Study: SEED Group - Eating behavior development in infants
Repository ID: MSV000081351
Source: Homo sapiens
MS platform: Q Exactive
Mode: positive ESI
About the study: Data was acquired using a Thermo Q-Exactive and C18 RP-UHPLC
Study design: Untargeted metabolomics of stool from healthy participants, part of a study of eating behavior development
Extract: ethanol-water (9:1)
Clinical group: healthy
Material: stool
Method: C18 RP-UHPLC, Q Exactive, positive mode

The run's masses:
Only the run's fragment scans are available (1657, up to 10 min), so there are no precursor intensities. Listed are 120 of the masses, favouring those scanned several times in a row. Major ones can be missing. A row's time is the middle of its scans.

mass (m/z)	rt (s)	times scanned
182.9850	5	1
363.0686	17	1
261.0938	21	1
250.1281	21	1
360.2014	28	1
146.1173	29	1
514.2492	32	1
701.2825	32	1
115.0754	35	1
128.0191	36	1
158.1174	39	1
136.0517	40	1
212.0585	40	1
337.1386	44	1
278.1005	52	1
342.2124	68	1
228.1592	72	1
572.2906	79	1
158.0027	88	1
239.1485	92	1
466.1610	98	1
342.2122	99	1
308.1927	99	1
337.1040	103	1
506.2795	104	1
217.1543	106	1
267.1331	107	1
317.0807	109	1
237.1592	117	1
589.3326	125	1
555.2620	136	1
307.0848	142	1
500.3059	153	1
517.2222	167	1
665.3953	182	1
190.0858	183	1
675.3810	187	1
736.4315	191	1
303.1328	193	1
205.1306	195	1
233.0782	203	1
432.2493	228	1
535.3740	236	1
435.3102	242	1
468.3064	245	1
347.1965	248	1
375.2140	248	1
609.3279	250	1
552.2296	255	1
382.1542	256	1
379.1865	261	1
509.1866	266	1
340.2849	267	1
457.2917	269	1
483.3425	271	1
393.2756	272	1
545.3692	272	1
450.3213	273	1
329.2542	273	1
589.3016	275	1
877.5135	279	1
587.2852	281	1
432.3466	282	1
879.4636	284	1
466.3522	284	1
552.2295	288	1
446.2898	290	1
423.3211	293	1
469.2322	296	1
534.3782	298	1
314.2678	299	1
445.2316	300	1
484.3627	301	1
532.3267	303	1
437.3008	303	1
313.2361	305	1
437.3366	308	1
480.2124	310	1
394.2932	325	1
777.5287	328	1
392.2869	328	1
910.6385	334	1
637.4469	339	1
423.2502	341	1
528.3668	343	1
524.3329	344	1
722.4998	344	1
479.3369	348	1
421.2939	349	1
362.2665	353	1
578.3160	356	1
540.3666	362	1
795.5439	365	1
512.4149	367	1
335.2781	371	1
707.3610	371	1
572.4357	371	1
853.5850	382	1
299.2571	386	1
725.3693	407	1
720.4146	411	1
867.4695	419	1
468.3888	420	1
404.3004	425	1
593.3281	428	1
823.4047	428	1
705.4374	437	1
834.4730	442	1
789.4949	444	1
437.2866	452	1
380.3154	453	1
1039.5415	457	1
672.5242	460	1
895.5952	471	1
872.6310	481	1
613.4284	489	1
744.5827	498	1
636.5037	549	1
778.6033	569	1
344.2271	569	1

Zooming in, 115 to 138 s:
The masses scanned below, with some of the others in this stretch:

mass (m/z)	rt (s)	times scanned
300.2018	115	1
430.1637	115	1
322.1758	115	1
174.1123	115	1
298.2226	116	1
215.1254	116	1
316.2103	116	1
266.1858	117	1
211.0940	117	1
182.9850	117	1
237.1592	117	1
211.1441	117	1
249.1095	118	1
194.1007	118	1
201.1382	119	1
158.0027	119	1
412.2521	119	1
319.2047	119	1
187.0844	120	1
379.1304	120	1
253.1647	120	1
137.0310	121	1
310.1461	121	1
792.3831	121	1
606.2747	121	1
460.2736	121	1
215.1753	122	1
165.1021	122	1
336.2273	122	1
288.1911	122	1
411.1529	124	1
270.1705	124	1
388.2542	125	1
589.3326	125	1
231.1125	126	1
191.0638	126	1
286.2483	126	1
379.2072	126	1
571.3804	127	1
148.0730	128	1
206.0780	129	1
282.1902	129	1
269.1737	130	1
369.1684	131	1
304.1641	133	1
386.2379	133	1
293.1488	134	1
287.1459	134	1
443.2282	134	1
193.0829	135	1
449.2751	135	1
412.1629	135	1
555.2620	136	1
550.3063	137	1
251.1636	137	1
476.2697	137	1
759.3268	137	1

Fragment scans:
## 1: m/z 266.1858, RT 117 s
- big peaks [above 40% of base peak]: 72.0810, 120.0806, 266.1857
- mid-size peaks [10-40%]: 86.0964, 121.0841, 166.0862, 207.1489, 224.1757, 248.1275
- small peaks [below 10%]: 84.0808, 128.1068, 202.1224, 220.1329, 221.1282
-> Likely formula C14H20N2O2 ([M+NH4]+, ion C14H24N3O2+). This scan alone may not settle the call. Confidence 0.77.
Assigned peaks: m/z 266.1857 C14H24N3O2+ (precursor) | m/z 224.1757 C12H22N3O+ | m/z 221.1282 C12H17N2O2+ | m/z 220.1329 C13H18NO2+ | m/z 207.1489 C12H19N2O+ | m/z 202.1224 C13H16NO+ | m/z 166.0862 C9H12NO2+ | m/z 128.1068 C7H14NO+ | m/z 120.0806 C8H10N+ | m/z 86.0964 C5H12N+ | m/z 84.0808 C5H10N+ | m/z 72.0810 C4H10N+

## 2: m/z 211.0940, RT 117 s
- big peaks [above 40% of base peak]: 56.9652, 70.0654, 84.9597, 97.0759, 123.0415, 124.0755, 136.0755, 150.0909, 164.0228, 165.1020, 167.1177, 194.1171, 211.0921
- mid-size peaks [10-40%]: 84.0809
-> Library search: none. No formula scored well. Low-mass fragments fit 136.0755 C8H10NO+, 70.0654 C4H8N+. Commonly read as 136.0755 (tyrosine immonium), 70.0654 (proline immonium), though other structures fit.

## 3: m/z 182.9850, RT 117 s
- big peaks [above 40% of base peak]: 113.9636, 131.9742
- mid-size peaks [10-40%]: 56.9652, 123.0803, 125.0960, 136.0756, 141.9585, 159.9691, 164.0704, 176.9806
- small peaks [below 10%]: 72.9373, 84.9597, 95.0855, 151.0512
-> Likely inorganic or metal-containing ion. This scan alone may not settle the call. Confidence 0.78.

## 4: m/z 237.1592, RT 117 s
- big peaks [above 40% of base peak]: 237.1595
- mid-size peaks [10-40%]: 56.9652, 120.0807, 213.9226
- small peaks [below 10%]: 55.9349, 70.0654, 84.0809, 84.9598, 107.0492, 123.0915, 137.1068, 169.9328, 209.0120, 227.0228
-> Best ion formula, uncertain: C13H21N2O2+. This scan alone may not settle the call.

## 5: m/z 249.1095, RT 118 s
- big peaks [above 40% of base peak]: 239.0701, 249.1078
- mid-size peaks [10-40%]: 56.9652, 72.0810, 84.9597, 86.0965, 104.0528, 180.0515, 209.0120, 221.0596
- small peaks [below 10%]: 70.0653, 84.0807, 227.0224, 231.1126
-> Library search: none. No formula scored well. Low-mass fragments fit 86.0965 C5H12N+, 84.0807 C5H10N+, 72.0810 C4H10N+, 70.0653 C4H8N+. Commonly read as 86.0965 (leucine or isoleucine immonium), 84.0807 (lysine or pipecolate immonium), 70.0653 (proline immonium), though other structures fit.

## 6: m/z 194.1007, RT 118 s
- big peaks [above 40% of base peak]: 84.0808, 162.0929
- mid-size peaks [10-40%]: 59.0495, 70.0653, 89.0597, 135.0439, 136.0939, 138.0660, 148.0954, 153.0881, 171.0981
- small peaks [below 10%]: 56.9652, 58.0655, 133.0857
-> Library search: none. No formula scored well. Losses from the precursor: CH2O2 to 148.0954. Low-mass fragments fit 89.0597 C4H9O2+, 84.0808 C5H10N+, 70.0653 C4H8N+, 59.0495 C3H7O+, 58.0655 C3H8N+. Commonly read as 89.0597 (polyethylene glycol unit), 84.0808 (lysine or pipecolate immonium), though other structures fit.

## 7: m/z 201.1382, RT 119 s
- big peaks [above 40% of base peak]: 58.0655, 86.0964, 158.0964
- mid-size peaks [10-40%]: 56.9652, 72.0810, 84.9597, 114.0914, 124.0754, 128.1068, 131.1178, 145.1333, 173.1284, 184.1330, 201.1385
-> Likely formula C13H16N2 ([M+H]+, ion C13H17N2+). Confidence 0.81.
Assigned peaks: m/z 201.1385 C13H17N2+ (precursor) | m/z 158.0964 C11H12N+ | m/z 86.0964 C5H12N+ | m/z 72.0810 C4H10N+ | m/z 58.0655 C3H8N+

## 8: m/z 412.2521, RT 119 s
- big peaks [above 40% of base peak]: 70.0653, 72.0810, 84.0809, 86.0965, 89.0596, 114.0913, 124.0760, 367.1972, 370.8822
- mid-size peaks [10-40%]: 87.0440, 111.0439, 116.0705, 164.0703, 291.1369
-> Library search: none. Ranked ion formulas (unconfirmed): C18H38NO9+ 0.09. Low-mass fragments fit 124.0760 C7H10NO+, 116.0705 C5H10NO2+, 114.0913 C6H12NO+, 89.0596 C4H9O2+, 87.0440 C4H7O2+, 86.0965 C5H12N+, 84.0809 C5H10N+, 72.0810 C4H10N+, 70.0653 C4H8N+. Commonly read as 89.0596 (polyethylene glycol unit), 86.0965 (leucine or isoleucine immonium), 84.0809 (lysine or pipecolate immonium), though other structures fit.

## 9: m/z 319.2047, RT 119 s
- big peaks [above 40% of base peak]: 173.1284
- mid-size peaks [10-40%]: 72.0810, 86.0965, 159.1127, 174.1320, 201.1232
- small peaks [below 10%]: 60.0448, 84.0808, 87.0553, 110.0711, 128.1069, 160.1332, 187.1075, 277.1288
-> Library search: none. Ranked ion formulas (unconfirmed): C15H31N2O3S+ 0.17. Low-mass fragments fit 173.1284 C8H17N2O2+, 159.1127 C7H15N2O2+, 128.1069 C7H14NO+, 87.0553 C3H7N2O+, 86.0965 C5H12N+, 84.0808 C5H10N+, 72.0810 C4H10N+, 60.0448 C2H6NO+. Commonly read as 86.0965 (leucine or isoleucine immonium), though other structures fit.

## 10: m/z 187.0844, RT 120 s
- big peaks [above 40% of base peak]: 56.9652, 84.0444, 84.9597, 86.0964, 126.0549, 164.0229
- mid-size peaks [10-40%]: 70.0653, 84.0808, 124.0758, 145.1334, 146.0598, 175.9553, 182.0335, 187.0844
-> Composition C9H12N2NaO+; not identified further. Another ion of the same compound would help confirm this. Some main peaks are unassigned, so the spectrum may be mixed.

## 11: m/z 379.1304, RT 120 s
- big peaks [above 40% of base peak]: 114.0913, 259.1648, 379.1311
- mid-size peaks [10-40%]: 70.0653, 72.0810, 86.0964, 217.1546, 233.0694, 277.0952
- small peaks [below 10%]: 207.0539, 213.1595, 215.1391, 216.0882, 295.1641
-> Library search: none. No formula scored well. Low-mass fragments fit 114.0913 C6H12NO+, 86.0964 C5H12N+, 72.0810 C4H10N+, 70.0653 C4H8N+. Commonly read as 70.0653 (proline immonium), though other structures fit.

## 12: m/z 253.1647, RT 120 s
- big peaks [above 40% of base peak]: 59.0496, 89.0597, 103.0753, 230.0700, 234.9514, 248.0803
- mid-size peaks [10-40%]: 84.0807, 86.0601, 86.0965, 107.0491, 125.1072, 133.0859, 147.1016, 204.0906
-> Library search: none. No formula scored well. Low-mass fragments fit 147.1016 C7H15O3+, 133.0859 C6H13O3+, 125.1072 C7H13N2+, 103.0753 C5H11O2+, 89.0597 C4H9O2+, 86.0965 C5H12N+, 86.0601 C4H8NO+, 84.0807 C5H10N+, 59.0496 C3H7O+. Commonly read as 133.0859 (polyethylene glycol unit), 89.0597 (polyethylene glycol unit), 86.0965 (leucine or isoleucine immonium), though other structures fit.

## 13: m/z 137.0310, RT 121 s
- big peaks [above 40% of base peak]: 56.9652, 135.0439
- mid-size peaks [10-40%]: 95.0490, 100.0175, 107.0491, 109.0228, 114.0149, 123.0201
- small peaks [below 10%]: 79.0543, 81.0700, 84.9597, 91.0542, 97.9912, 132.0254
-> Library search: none. No formula scored well. Low-mass fragments fit 91.0542 C7H7+.

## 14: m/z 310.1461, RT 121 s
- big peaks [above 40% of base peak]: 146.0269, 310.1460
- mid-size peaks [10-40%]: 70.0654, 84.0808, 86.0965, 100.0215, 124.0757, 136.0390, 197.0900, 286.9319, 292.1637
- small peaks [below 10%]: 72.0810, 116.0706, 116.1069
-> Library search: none. No formula scored well. Low-mass fragments fit 124.0757 C7H10NO+, 116.1069 C6H14NO+, 116.0706 C5H10NO2+, 86.0965 C5H12N+, 84.0808 C5H10N+, 72.0810 C4H10N+, 70.0654 C4H8N+. Commonly read as 86.0965 (leucine or isoleucine immonium), 84.0808 (lysine or pipecolate immonium), 70.0654 (proline immonium), though other structures fit.

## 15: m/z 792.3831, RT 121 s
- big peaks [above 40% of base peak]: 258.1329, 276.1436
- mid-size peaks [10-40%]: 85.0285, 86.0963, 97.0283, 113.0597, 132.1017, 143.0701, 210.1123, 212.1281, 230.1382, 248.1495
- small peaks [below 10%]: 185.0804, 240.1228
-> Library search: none. No formula scored well. Low-mass fragments fit 143.0701 C7H11O3+, 113.0597 C6H9O2+, 97.0283 C5H5O2+, 86.0963 C5H12N+, 85.0285 C4H5O2+.

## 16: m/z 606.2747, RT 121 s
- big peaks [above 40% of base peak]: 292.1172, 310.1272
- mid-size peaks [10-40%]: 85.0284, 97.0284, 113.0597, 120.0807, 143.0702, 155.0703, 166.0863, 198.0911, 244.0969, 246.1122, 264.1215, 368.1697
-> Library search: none. Ranked ion formulas (unconfirmed): C27H44NO14+ 0.88. Assuming C27H44NO14+: peaks explained: 368.1697 C18H26NO7+, 310.1272 C15H20NO6+, 292.1172 C15H18NO5+, 264.1215 C14H18NO4+, 246.1122 C14H16NO3+, 244.0969 C14H14NO3+, 198.0911 C13H12NO+, 166.0863 C9H12NO2+, 155.0703 C8H11O3+, 143.0702 C7H11O3+, 113.0597 C6H9O2+, 97.0284 C5H5O2+, 85.0284 C4H5O2+.

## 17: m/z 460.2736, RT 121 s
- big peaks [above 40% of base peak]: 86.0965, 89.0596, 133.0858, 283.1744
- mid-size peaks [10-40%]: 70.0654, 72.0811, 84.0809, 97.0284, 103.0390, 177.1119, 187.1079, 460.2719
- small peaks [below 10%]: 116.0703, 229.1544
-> Composition C19H42NO11+; not identified further. Confidence 0.93. Likely class: Carboxylic acids and derivatives. This scan alone may not settle the call.
Assigned peaks: m/z 460.2719 C19H42NO11+ (precursor) | m/z 283.1744 C12H27O7+ | m/z 177.1119 C8H17O4+ | m/z 133.0858 C6H13O3+ | m/z 103.0390 C4H7O3+ | m/z 97.0284 C5H5O2+ | m/z 89.0596 C4H9O2+

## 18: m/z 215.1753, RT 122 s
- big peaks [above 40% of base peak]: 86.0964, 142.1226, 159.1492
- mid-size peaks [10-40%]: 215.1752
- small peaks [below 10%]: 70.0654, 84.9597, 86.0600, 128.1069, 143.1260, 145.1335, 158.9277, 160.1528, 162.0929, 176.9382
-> [M+H]+ of C11H22N2O2, probably N-[5-(propanoylamino)pentyl]propanamide, CCC(=O)NCCCCCNC(=O)CC. Confidence 0.74. Likely class: Carboxylic acids and derivatives.
Assigned peaks: m/z 215.1752 C11H23N2O2+ (precursor) | m/z 159.1492 C8H19N2O+ (piece *NCCCCCNC(=O)CC) | m/z 145.1335 C7H17N2O+ | m/z 142.1226 C8H16NO+ (piece *CCCCCNC(=O)CC) | m/z 128.1069 C7H14NO+ (piece *CCCCNC(=O)CC) | m/z 86.0964 C5H12N+ | m/z 86.0600 C4H8NO+ (piece *CNC(=O)CC) | m/z 70.0654 C4H8N+
Possible structures for C11H22N2O2 [M+H]+ (probability): N-[5-(propanoylamino)pentyl]propanamide, CCC(=O)NCCCCCNC(=O)CC (0.74) | none of these (0.26)

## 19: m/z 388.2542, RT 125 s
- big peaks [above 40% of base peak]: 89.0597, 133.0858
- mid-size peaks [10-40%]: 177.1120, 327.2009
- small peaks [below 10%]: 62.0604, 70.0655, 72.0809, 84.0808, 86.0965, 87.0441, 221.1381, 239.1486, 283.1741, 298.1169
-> [M+NH4]+ of C16H34O9, probably Octaethylene glycol, OCCOCCOCCOCCOCCOCCOCCOCCO. Confidence 0.87. Likely class: Organooxygen compounds.
Assigned peaks: m/z 327.2009 C14H31O8+ (piece *OCCOCCOCCOCCOCCOCCOCCO) | m/z 177.1120 C8H17O4+ (piece *CCOCCOCCOCCO) | m/z 133.0858 C6H13O3+ (piece *CCOCCOCCO) | m/z 89.0597 C4H9O2+ (piece *CCOCCO) | m/z 87.0441 C4H7O2+
Possible structures for C16H34O9 [M+NH4]+ (probability): Octaethylene glycol, OCCOCCOCCOCCOCCOCCOCCOCCO (0.87) | none of these (0.13)

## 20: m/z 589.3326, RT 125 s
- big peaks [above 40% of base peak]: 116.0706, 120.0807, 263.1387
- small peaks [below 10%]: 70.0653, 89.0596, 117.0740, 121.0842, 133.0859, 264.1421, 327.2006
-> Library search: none. No formula scored well. Low-mass fragments fit 120.0807 C8H10N+, 116.0706 C5H10NO2+, 70.0653 C4H8N+. Commonly read as 120.0807 (phenylalanine immonium), though other structures fit.

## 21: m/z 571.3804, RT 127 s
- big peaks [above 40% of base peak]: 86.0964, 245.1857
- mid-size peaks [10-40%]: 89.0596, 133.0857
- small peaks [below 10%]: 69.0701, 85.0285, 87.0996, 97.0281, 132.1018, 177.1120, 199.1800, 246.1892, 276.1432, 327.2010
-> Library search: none. No formula scored well. Low-mass fragments fit 132.1018 C6H14NO2+, 89.0596 C4H9O2+, 86.0964 C5H12N+. Commonly read as 89.0596 (polyethylene glycol unit), 86.0964 (leucine or isoleucine immonium), though other structures fit.

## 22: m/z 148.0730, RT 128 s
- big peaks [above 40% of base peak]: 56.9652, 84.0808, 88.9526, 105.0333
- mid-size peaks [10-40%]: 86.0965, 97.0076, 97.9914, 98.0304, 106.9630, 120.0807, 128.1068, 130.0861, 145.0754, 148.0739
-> Best ion formula, uncertain: C7H11NNaO+. Another ion of the same compound would help confirm this. Some main peaks are unassigned, so the spectrum may be mixed.

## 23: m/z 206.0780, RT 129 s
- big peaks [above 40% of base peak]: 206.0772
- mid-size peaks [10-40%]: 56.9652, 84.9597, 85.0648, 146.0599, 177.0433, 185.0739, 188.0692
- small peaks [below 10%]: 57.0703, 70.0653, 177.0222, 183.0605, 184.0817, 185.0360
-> Best ion formula, uncertain: C9H13NNaO3+. Another ion of the same compound would help confirm this.

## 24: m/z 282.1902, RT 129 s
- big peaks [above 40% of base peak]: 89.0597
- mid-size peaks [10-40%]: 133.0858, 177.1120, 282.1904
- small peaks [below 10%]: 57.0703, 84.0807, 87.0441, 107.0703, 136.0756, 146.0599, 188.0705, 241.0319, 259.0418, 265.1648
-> [M+NH4]+ of C12H24O6, probably 18-Crown-6, C1COCCOCCOCCOCCOCCO1. Confidence 0.78. Likely class: Organooxygen compounds.
Assigned peaks: m/z 282.1904 C12H28NO6+ (precursor) | m/z 177.1120 C8H17O4+ | m/z 133.0858 C6H13O3+ | m/z 89.0597 C4H9O2+
Possible structures for C12H24O6 [M+NH4]+ (probability): 18-Crown-6, C1COCCOCCOCCOCCOCCO1 (0.78) | none of these (0.22)

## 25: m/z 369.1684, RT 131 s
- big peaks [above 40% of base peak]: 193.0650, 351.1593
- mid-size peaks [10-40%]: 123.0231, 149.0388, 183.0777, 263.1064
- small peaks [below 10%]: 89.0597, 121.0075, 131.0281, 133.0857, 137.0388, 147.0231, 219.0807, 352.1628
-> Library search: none. Ranked ion formulas (unconfirmed): C16H26N4O4P+ 0.48. Losses from the precursor: H2O to 351.1593. Low-mass fragments fit 89.0597 C4H9O2+.

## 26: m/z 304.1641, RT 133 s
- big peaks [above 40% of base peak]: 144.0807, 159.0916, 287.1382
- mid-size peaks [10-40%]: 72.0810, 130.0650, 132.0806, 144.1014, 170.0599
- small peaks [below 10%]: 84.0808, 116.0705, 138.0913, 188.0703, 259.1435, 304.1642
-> [M+H]+ of C16H21N3O3; probably tryptophylvaline, CC(C)C(NC(=O)C(N)Cc1c[nH]c2ccccc12)C(=O)O or a near isomer. Confidence 0.74. Likely class: Carboxylic acids and derivatives.
Assigned peaks: m/z 304.1642 C16H22N3O3+ (precursor) | m/z 287.1382 C16H19N2O3+ | m/z 259.1435 C15H19N2O2+ | m/z 188.0703 C11H10NO2+ | m/z 170.0599 C11H8NO+ | m/z 159.0916 C10H11N2+ | m/z 144.1014 C7H14NO2+ | m/z 144.0807 C10H10N+ | m/z 138.0913 C8H12NO+ | m/z 132.0806 C9H10N+ | m/z 130.0650 C9H8N+ | m/z 116.0705 C5H10NO2+ | m/z 84.0808 C5H10N+ | m/z 72.0810 C4H10N+

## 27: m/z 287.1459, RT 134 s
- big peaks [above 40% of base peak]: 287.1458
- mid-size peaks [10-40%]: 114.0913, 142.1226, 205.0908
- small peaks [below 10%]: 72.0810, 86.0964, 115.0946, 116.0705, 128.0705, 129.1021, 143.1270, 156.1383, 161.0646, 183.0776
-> Comes out with scan 24, and together they fit one molecule, C12H24O6, as [M+NH4]+ there and [M+Na]+ here. The ion is then C12H24NaO6+.

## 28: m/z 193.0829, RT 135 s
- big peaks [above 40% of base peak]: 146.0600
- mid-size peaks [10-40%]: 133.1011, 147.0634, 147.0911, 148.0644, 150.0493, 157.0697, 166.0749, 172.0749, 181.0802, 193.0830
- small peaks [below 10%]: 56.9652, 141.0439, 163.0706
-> Composition C9H14NaO3+; not identified further. Another ion of the same compound would help confirm this. Some main peaks are unassigned, so the spectrum may be mixed.

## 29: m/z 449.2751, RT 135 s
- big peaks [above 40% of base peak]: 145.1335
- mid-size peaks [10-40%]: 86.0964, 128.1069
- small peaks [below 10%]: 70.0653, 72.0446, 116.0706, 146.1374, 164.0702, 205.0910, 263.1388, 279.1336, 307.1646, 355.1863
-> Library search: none. Ranked ion formulas (unconfirmed): C23H37N4O5+ 0.29. Low-mass fragments fit 145.1335 C7H17N2O+, 128.1069 C7H14NO+, 86.0964 C5H12N+.

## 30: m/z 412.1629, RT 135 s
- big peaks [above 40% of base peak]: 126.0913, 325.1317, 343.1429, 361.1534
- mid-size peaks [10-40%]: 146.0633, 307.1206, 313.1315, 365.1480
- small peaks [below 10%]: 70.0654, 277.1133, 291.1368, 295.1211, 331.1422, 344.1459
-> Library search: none. Ranked ion formulas (unconfirmed): C16H30NO9S+ 0.88. Assuming C16H30NO9S+: assigned product ions: 343.1429 C13H27O8S+, 331.1422 C12H27O8S+, 325.1317 C13H25O7S+, 313.1315 C12H25O7S+, 307.1206 C13H23O6S+, 295.1211 C12H23O6S+, 146.0633 C6H12NOS+, 126.0913 C7H12NO+, 70.0654 C4H8N+.

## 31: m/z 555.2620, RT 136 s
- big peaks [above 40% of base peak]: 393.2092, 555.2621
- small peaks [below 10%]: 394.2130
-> Likely formula C22H44O14 ([M+Na]+, ion C22H44NaO14+). Confidence 0.78.
Assigned peaks: m/z 555.2621 C22H44NaO14+ (precursor) | m/z 393.2092 C16H34NaO9+
Possible structures for C22H44O14 [M+Na]+ (probability): OCCOCCOCCOCCOCCOCCOCCOCCOC1OC(CO)C(O)C(O)C1O (in silico) (0.18) | none of these (0.82)

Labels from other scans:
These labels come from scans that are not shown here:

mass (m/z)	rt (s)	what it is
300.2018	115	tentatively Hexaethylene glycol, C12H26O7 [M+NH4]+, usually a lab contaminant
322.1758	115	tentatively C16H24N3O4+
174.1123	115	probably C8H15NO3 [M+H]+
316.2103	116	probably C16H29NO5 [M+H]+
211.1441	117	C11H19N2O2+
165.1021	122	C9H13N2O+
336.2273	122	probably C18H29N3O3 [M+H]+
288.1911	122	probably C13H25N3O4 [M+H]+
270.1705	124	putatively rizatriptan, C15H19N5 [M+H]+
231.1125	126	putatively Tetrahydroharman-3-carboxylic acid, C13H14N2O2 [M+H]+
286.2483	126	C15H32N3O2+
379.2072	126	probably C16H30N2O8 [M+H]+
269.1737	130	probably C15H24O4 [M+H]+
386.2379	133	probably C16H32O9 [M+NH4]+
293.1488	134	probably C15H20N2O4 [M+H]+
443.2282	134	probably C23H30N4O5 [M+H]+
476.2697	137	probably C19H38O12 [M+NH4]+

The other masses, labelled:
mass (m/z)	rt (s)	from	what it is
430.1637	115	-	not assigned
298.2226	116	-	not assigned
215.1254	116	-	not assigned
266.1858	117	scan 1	probably C14H20N2O2 [M+NH4]+
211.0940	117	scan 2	not assigned
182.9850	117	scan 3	probably an inorganic or metal-containing ion
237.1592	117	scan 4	tentatively C13H21N2O2+
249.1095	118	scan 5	not assigned
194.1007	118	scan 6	not assigned
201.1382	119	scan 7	probably C13H16N2 [M+H]+
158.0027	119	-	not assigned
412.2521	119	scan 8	not assigned
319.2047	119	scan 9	not assigned
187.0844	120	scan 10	probably C9H12N2NaO+ (the spectrum may be mixed)
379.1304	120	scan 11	not assigned
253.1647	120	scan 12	not assigned
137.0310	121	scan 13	not assigned
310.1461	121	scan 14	not assigned
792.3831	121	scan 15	not assigned
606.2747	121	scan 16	not assigned
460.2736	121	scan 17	probably C19H42NO11+
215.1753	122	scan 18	likely N-[5-(propanoylamino)pentyl]propanamide, C11H22N2O2 [M+H]+, usually a lab contaminant
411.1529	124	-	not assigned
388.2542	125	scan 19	likely Octaethylene glycol, C16H34O9 [M+NH4]+, usually a lab contaminant
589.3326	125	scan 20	not assigned
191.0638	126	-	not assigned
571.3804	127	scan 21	not assigned
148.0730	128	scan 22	tentatively C7H11NNaO+ (the spectrum may be mixed)
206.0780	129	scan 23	tentatively C9H13NNaO3+
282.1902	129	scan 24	likely 18-Crown-6, C12H24O6 [M+NH4]+, usually a lab contaminant
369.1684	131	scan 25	not assigned
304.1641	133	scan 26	likely tryptophylvaline or an isomer, C16H21N3O3 [M+H]+
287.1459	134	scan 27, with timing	probably [M+Na]+ of the molecule that gives 282.1902 (likely 18-Crown-6), usually a lab contaminant
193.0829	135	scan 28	probably C9H14NaO3+ (the spectrum may be mixed)
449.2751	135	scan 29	not assigned
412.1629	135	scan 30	not assigned
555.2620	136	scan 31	probably C22H44O14 [M+Na]+
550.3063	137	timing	probably [M+NH4]+ of the molecule that gives 555.2620 (C22H44O14)
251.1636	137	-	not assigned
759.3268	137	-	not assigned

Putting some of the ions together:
- At 129 s, 2 masses probably come from one molecule, likely 18-Crown-6 (C12H24O6), usually a lab contaminant: 282.1902 [M+NH4]+ and 287.1459 [M+Na]+.
- At 136 s, 2 masses probably come from one molecule, C22H44O14: 555.2620 [M+Na]+ and 550.3063 [M+NH4]+.